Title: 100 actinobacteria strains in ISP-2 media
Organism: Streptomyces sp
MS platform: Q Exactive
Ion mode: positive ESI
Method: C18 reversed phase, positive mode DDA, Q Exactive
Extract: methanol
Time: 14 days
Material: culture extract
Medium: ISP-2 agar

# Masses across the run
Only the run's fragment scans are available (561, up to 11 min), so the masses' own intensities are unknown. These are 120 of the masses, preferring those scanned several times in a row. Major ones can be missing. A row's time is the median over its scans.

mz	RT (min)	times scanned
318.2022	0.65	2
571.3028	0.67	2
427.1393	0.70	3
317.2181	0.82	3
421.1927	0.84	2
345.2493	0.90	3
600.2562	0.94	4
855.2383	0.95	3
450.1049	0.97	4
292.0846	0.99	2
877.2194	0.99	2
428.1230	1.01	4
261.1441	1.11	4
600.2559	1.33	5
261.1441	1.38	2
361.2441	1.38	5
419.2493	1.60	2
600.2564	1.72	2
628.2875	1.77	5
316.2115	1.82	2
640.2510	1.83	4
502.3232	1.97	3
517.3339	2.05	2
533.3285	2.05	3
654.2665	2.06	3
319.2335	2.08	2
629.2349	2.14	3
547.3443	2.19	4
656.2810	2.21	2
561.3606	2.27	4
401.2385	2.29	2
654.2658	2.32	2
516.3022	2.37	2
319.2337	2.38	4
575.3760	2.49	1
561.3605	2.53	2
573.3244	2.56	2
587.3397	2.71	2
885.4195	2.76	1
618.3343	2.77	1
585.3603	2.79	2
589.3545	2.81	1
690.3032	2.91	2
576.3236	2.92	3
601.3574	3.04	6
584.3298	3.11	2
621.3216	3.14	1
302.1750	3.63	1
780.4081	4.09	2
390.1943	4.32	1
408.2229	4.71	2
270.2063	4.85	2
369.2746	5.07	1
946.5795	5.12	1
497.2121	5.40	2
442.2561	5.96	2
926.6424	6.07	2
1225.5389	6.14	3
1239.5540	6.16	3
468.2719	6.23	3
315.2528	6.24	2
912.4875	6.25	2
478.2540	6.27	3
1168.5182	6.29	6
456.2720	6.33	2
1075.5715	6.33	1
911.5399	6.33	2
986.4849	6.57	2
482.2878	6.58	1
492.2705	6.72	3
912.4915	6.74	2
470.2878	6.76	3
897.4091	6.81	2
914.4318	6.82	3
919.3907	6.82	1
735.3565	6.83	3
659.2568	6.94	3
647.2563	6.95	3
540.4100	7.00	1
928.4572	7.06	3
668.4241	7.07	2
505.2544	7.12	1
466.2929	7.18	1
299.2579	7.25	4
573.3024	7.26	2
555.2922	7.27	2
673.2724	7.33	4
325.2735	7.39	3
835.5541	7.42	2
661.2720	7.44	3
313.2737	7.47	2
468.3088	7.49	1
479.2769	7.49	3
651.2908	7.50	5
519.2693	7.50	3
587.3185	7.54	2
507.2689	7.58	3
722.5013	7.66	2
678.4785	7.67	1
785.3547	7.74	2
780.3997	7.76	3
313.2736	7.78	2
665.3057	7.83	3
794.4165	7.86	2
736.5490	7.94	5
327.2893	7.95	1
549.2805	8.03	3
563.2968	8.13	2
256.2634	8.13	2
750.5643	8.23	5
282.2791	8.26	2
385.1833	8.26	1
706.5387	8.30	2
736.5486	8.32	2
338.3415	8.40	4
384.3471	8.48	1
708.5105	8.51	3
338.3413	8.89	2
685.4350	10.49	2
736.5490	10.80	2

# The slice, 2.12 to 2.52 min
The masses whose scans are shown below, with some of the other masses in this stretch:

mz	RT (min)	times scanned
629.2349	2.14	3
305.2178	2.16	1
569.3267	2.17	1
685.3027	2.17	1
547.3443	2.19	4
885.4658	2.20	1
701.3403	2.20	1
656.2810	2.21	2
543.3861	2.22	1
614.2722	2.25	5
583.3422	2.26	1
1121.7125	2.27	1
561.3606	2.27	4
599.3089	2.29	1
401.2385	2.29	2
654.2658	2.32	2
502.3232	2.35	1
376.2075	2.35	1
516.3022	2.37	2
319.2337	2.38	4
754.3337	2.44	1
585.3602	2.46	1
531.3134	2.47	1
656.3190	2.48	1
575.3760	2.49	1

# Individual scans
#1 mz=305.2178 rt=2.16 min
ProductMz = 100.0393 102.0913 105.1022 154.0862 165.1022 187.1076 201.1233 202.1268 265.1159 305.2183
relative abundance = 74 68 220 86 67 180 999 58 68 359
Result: Tentative composition C13H29N4O4+. Possibly formed in the source. Confidence 0.83.
Fragment ions: 305.2183 C13H29N4O4+ (precursor); 201.1233 C9H17N2O3+ loss of C4H12N2O; 187.1076 C8H15N2O3+ loss of C5H14N2O; 165.1022 C9H13N2O+; 154.0862 C8H12NO2+; 105.1022 C4H13N2O+; 102.0913 C5H12NO+; 100.0393 C4H6NO2+

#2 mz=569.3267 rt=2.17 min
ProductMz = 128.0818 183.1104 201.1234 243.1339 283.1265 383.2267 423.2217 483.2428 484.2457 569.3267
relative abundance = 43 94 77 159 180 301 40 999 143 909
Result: Likely formula C24H46N6O8 ([M+Na]+, ion C24H46N6NaO8+). Confidence 0.97.
Possible structures for C24H46N6O8 [M+Na]+ (probability): CC(=O)N(O)CCCCCNC(=O)CCC(=O)N(O)CCCCCNC(=O)CCC(=O)N(O)CCCCN: 0.49; CC(=O)N(O)CCCCN=C(O)CCC(=O)N(O)CCCCCN=C(O)CCC(=O)N(O)CCCCCN: 0.06; none of these: 0.45
Fragment ions: 569.3267 C24H46N6NaO8+ (precursor); 483.2428 C20H36N4NaO8+ loss of C4H10N2; 423.2217 C18H32N4NaO6+ loss of C6H14N2O2; 383.2267 C16H32N4NaO5+ loss of C8H14N2O3; 283.1265 C11H20N2NaO5+; 243.1339 C11H19N2O4+; 201.1234 C9H17N2O3+; 183.1104 C7H16N2NaO2+; 128.0818 C5H10N3O+

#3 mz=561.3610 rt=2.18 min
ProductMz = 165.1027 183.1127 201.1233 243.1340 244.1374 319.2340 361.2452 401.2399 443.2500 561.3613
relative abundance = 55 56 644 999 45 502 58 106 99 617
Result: Level 2: deferoxamine | C25H48N6O8 | [M+H]+ | CC(=O)N(O)CCCCCNC(=O)CCC(=O)N(O)CCCCCNC(=O)CCC(=O)N(O)CCCCCN.
Fragment ions: 561.3613 C25H49N6O8+ (precursor); 443.2500 C20H35N4O7+ loss of C5H14N2O; 401.2399 C18H33N4O6+ loss of C7H16N2O2; 361.2452 C16H33N4O5+; 319.2340 C14H31N4O4+ (piece *N(O)CCCCCNC(=O)CCC(=O)N(O)CCCCCN); 243.1340 C11H19N2O4+ (piece *C(=O)CCC(=O)NCCCCCN(O)C(C)=O); 201.1233 C9H17N2O3+; 183.1127 C9H15N2O2+; 165.1027 C9H13N2O+

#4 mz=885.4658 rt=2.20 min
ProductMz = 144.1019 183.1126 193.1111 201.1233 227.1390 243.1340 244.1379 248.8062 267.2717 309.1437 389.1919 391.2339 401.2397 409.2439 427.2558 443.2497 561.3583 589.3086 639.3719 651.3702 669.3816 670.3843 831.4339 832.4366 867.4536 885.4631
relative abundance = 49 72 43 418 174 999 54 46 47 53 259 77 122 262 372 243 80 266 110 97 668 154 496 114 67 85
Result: Likely formula C37H68N6O18 ([M+H]+, ion C37H69N6O18+). Confidence 0.76.
Possible structures for C37H68N6O18 [M+H]+ (probability): CC(=O)N(O)CCCCCNC(=O)CCC(=O)N(O)CCCCCNC(=O)CCC(=O)N(O)CCCCCNCC1(O)OC(CO)C(OC2OC(CO)C(O)C(O)C2O)C1O (in silico): 0.10; CC(=O)N(O)CCCCCNC(=O)CCC(=O)N(O)CCCCCNC(=O)CCC(=O)N(O)CCCCCNCC1(O)OC(CO)C(O)C1OC1OC(CO)C(O)C(O)C1O (in silico): 0.03; none of these: 0.87
Fragment ions: 885.4631 C37H69N6O18+ (precursor); 867.4536 C37H67N6O17+ loss of H2O; 831.4339 C37H63N6O15+ loss of 3 H2O; 669.3816 C30H57N2O14+; 651.3702 C30H55N2O13+; 561.3583 C24H53N2O12+; 427.2558 C20H35N4O6+; 309.1437 C15H21N2O5+; 243.1340 C11H19N2O4+; 227.1390 C11H19N2O3+; 201.1233 C9H17N2O3+; 183.1126 C9H15N2O2+; 144.1019 C7H14NO2+

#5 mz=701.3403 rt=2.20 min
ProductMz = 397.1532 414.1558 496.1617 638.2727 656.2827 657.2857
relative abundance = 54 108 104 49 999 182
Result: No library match. Formula: undetermined. Losses from the precursor: C2H7N to 656.2827.

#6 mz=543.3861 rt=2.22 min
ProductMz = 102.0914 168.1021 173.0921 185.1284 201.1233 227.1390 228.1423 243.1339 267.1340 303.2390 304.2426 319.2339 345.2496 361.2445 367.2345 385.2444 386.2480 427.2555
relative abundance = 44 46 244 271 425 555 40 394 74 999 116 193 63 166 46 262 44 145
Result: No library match. Tentative formulas, best first: C26H51N6O6+ 0.72. The first would be C26H50N6O6 as [M+H]+. If C26H51N6O6+: assigned ions: 427.2555 C20H35N4O6+, 385.2444 C18H33N4O5+, 367.2345 C18H31N4O4+, 361.2445 C16H33N4O5+, 345.2496 C16H33N4O4+, 319.2339 C14H31N4O4+, 303.2390 C14H31N4O3+, 267.1340 C13H19N2O4+, 243.1339 C11H19N2O4+, 227.1390 C11H19N2O3+, 201.1233 C9H17N2O3+, 185.1284 C9H17N2O2+, 173.0921 C7H13N2O3+, 168.1021 C9H14NO2+, 102.0914 C5H12NO+.

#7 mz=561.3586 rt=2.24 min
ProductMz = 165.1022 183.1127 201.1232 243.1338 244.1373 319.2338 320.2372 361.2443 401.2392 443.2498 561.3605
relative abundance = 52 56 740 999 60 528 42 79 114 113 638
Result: C25H48N6O8, seen as [M+H]+. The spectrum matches deferoxamine, CC(=O)N(O)CCCCCNC(=O)CCC(=O)N(O)CCCCCNC(=O)CCC(=O)N(O)CCCCCN (MSI level 2).
Fragment ions: 561.3605 C25H49N6O8+ (precursor); 443.2498 C20H35N4O7+ loss of C5H14N2O; 401.2392 C18H33N4O6+ loss of C7H16N2O2; 361.2443 C16H33N4O5+; 319.2338 C14H31N4O4+ (piece *N(O)CCCCCNC(=O)CCC(=O)N(O)CCCCCN); 243.1338 C11H19N2O4+ (piece *C(=O)CCC(=O)NCCCCCN(O)C(C)=O); 201.1232 C9H17N2O3+; 183.1127 C9H15N2O2+; 165.1022 C9H13N2O+

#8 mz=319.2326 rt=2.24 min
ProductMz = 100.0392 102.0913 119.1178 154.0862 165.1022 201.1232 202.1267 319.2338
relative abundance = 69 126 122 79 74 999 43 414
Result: Ion formula C14H31N4O4+; adduct and structure open. Possibly formed in the source. Confidence 0.93.
Fragment ions: 319.2338 C14H31N4O4+ (precursor); 201.1232 C9H17N2O3+ loss of C5H14N2O; 165.1022 C9H13N2O+; 154.0862 C8H12NO2+; 119.1178 C5H15N2O+; 102.0913 C5H12NO+; 100.0392 C4H6NO2+

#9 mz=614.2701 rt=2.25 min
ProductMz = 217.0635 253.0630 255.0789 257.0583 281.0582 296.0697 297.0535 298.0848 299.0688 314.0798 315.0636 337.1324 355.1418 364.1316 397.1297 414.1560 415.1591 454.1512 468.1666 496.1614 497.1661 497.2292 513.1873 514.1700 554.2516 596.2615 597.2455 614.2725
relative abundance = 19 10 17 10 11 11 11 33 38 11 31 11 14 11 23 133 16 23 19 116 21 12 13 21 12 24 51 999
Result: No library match. Tentative formulas, best first: C31H40N3O10+ 0.67. If C31H40N3O10+: assigned product ions: 597.2455 C31H37N2O10+, 596.2615 C31H38N3O9+, 514.1700 C26H28NO10+, 513.1873 C26H29N2O9+, 497.2292 C27H33N2O7+, 496.1614 C26H26NO9+, 468.1666 C25H26NO8+, 454.1512 C24H24NO8+, 414.1560 C22H24NO7+, 397.1297 C22H21O7+, 337.1324 C23H17N2O+. Losses from the precursor: H2O to 596.2615.

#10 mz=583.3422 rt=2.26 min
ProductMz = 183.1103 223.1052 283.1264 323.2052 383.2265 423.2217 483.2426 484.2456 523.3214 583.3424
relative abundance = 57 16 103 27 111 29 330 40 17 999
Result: Appears at about the same time as scan 3, and the two masses fit one molecule, C25H48N6O8, as [M+H]+ there and [M+Na]+ here. deferoxamine, CC(=O)N(O)CCCCCNC(=O)CCC(=O)N(O)CCCCCNC(=O)CCC(=O)N(O)CCCCCN or a close isomer (C25H48N6O8, [M+Na]+). Confidence 1.00. Class: Fatty Acyls.
Possible structures for C25H48N6O8 [M+Na]+ (probability): deferoxamine, CC(=O)N(O)CCCCCNC(=O)CCC(=O)N(O)CCCCCNC(=O)CCC(=O)N(O)CCCCCN: 0.36; CCCC(CNC(=O)CCC(=O)N(O)CCCCCN)N(O)C(=O)CCC(=O)NCCCCCN(O)C(C)=O: 0.10; CCC(=O)N(C(=O)N(O)CCCCCN)C(CC)CCN(O)C(=O)CCC(=O)NCCCCCN(O)C(C)=O: 0.09; CC(=O)ONCCCCCNC(=O)CCC(=O)N(O)CCCCCNC(=O)CCC(=O)N(O)CCCCCN: 0.08; none of these: 0.37
Fragment ions: 583.3424 C25H48N6NaO8+ (precursor); 523.3214 C23H44N6NaO6+ loss of C2H4O2; 483.2426 C20H36N4NaO8+ loss of C5H12N2; 423.2217 C18H32N4NaO6+ loss of C7H16N2O2; 383.2265 C16H32N4NaO5+; 283.1264 C11H20N2NaO5+; 223.1052 C9H16N2NaO3+; 183.1103 C7H16N2NaO2+

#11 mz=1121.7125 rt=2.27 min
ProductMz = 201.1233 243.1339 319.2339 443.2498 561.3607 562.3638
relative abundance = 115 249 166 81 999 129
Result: Comes out with scan 3, and the two masses fit one molecule, C25H48N6O8, as [M+H]+ there and [2M+H]+ here. So this ion is probably C50H97N12O16+.

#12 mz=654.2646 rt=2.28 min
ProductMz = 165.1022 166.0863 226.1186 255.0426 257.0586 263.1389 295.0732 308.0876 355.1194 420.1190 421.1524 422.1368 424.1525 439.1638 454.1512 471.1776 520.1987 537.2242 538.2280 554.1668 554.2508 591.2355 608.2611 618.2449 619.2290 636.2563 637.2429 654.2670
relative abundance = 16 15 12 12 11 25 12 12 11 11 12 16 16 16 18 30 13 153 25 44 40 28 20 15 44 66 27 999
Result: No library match. Tentative formulas, best first: C33H40N3O11+ 0.18. Losses from the precursor: H2O + NH3 to 619.2290, 2 H2O to 618.2449, CH2O2 to 608.2611. Fragments with one fitting formula: 165.1022 C9H13N2O+.

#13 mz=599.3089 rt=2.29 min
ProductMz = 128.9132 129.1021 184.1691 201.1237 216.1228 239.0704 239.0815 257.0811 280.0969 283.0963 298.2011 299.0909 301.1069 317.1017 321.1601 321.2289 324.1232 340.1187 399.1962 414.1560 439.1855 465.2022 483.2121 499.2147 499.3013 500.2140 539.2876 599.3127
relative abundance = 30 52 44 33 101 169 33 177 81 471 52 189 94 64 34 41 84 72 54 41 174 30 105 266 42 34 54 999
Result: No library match. Formula: undetermined. Losses from the precursor: C2H4O2 to 539.2876. Fragments with one fitting formula: 129.1021 C6H13N2O+.

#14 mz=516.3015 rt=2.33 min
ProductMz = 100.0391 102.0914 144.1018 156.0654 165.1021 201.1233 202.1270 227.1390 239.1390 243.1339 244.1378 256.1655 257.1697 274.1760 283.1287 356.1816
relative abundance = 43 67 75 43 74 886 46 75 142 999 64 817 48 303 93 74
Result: Likely formula C23H41N5O8 ([M+H]+, ion C23H42N5O8+). Confidence 0.82. Class: Fatty Acyls.
Possible structures for C23H41N5O8 [M+H]+ (probability): CC(=O)N(O)CCCCCNC(=O)CCC(=O)N(O)CCCCCNC(=O)CCC(=O)NCCC=O (in silico): 0.18; none of these: 0.82
Fragment ions: 356.1816 C16H26N3O6+ loss of C7H16N2O2; 283.1287 C13H19N2O5+; 274.1760 C12H24N3O4+; 256.1655 C12H22N3O3+; 243.1339 C11H19N2O4+; 239.1390 C12H19N2O3+; 227.1390 C11H19N2O3+; 201.1233 C9H17N2O3+; 165.1021 C9H13N2O+; 156.0654 C7H10NO3+; 144.1018 C7H14NO2+; 102.0914 C5H12NO+; 100.0391 C4H6NO2+

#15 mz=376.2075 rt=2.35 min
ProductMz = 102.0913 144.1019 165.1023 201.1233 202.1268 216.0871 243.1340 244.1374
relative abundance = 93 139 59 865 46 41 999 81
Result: Likely formula C16H29N3O7 ([M+H]+, ion C16H30N3O7+). Confidence 0.95.
Possible structures for C16H29N3O7 [M+H]+ (probability): CC(=O)N(O)CCCCCNC(=O)CCC(=O)N(O)CCCCC(=O)O (in silico): 0.22; none of these: 0.78
Fragment ions: 243.1340 C11H19N2O4+ loss of C5H11NO3; 216.0871 C9H14NO5+ loss of C7H16N2O2; 201.1233 C9H17N2O3+ loss of C7H13NO4; 165.1023 C9H13N2O+; 144.1019 C7H14NO2+; 102.0913 C5H12NO+

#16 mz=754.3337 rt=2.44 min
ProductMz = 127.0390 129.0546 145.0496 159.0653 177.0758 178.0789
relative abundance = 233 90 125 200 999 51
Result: Likely formula C29H52O21 ([M+NH4]+, ion C29H56NO21+). Confidence 0.81. Class: Organooxygen compounds.
Possible structures for C29H52O21 [M+NH4]+ (probability): COC1C(CO)OC(OCC2OC(OC3C(CO)OC(C)C(O)C3O)C(O)C(O)C2OC2OC(CO)C(OC)C(O)C2OCCO)C(O)C1O: 0.43; CCOC1C(CO)OC(OC2C(COC3OC(CO)C(OC4OC(CO)C(OCC)C(O)C4O)C(O)C3O)OC(OC)C(O)C2O)C(O)C1O: 0.10; COC1OC(CO)C(OC2OC(CO)C(OC3OC(CO)C(OC4OC(CO)C(O)C(OC)C4O)C(OC)C3O)C(OC)C2O)C(OC)C1O (in silico): 0.05; none of these: 0.42
Fragment ions: 177.0758 C7H13O5+; 159.0653 C7H11O4+; 145.0496 C6H9O4+; 129.0546 C6H9O3+; 127.0390 C6H7O3+

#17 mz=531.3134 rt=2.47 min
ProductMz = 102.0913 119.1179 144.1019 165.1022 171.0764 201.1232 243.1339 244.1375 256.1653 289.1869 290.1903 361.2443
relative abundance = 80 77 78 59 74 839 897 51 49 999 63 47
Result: Level 3: related to the [M+H]+ ion of deferoxamine, CC(=O)N(O)CCCCCNC(=O)CCC(=O)N(O)CCCCCNC(=O)CCC(=O)N(O)CCCCCN, with -C2H6 (-30.0470 Da). Formula C23H42N6O8, [M+H]+. The scaffold is a hypothesis.
Fragment ions: 361.2443 C16H33N4O5+ loss of C7H10N2O3; 289.1869 C12H25N4O4+; 243.1339 C11H19N2O4+; 201.1232 C9H17N2O3+; 171.0764 C7H11N2O3+; 165.1022 C9H13N2O+; 144.1019 C7H14NO2+; 119.1179 C5H15N2O+; 102.0913 C5H12NO+

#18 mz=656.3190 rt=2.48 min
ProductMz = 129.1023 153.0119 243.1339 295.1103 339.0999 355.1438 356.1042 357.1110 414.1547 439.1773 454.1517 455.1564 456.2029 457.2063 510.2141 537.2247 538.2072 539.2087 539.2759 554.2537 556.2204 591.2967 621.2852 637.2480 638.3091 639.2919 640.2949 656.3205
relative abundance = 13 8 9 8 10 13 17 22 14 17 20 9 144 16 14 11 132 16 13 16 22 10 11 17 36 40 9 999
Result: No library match. Tentative formulas, best first: C35H42N7O6+ 0.33; C35H50N3O5S2+ 0.23. Losses from the precursor: NH3 to 639.2919, H2O to 638.3091. Fragments with one fitting formula: 129.1023 C6H13N2O+.

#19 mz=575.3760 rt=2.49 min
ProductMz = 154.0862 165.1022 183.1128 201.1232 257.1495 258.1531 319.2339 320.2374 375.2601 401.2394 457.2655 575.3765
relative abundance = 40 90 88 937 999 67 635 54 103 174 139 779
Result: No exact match. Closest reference: deferoxamine, CC(=O)N(O)CCCCCNC(=O)CCC(=O)N(O)CCCCCNC(=O)CCC(=O)N(O)CCCCCN ([M+H]+ 561.3606), shifted by +14.0157 (+CH2). Formula C26H50N6O8, [M+H]+. Probably one more CH2 (methylated form or homolog); the site is not known. The formula is firmer than the structure.
Fragment ions: 575.3765 C26H51N6O8+ (precursor); 457.2655 C21H37N4O7+ loss of C5H14N2O; 401.2394 C18H33N4O6+ loss of C8H18N2O2; 375.2601 C17H35N4O5+; 319.2339 C14H31N4O4+; 257.1495 C12H21N2O4+; 201.1232 C9H17N2O3+; 183.1128 C9H15N2O2+; 165.1022 C9H13N2O+; 154.0862 C8H12NO2+

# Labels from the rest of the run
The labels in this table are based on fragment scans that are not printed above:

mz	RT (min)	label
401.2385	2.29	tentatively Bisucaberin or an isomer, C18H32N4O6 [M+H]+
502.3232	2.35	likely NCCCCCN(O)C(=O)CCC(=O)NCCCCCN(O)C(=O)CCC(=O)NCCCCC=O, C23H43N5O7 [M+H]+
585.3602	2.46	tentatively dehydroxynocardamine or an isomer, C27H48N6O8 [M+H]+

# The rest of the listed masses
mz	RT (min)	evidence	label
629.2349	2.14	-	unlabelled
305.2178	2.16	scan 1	tentatively C13H29N4O4+
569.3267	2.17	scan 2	probably C24H46N6O8 [M+Na]+
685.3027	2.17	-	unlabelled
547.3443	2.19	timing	probably [M+H]+ of the molecule that gives 569.3267 (C24H46N6O8)
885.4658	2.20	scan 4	probably C37H68N6O18 [M+H]+
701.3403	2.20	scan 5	unlabelled
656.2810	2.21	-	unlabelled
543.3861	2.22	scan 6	unlabelled
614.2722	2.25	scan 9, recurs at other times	unlabelled (perhaps background, or a peak's tail)
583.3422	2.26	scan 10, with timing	probably [M+Na]+ of the molecule that gives 561.3606 (putatively deferoxamine)
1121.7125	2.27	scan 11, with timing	probably [2M+H]+ of the molecule that gives 561.3606 (putatively deferoxamine)
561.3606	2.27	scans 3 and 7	putatively deferoxamine, C25H48N6O8 [M+H]+
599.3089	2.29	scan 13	unlabelled
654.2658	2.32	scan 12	unlabelled
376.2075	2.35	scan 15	probably C16H29N3O7 [M+H]+
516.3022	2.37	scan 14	probably C23H41N5O8 [M+H]+
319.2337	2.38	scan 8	C14H31N4O4+
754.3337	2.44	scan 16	probably C29H52O21 [M+NH4]+
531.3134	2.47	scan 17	probably C23H42N6O8 [M+H]+
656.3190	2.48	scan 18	unlabelled
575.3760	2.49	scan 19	probably C26H50N6O8 [M+H]+

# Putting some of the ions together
- At 2.17 min, 2 masses probably come from one molecule, C24H46N6O8: 569.3267 [M+Na]+ and 547.3443 [M+H]+.
- At 2.27 min, 3 masses probably come from one molecule, putatively deferoxamine (C25H48N6O8): 561.3606 [M+H]+, 583.3422 [M+Na]+ and 1121.7125 [2M+H]+.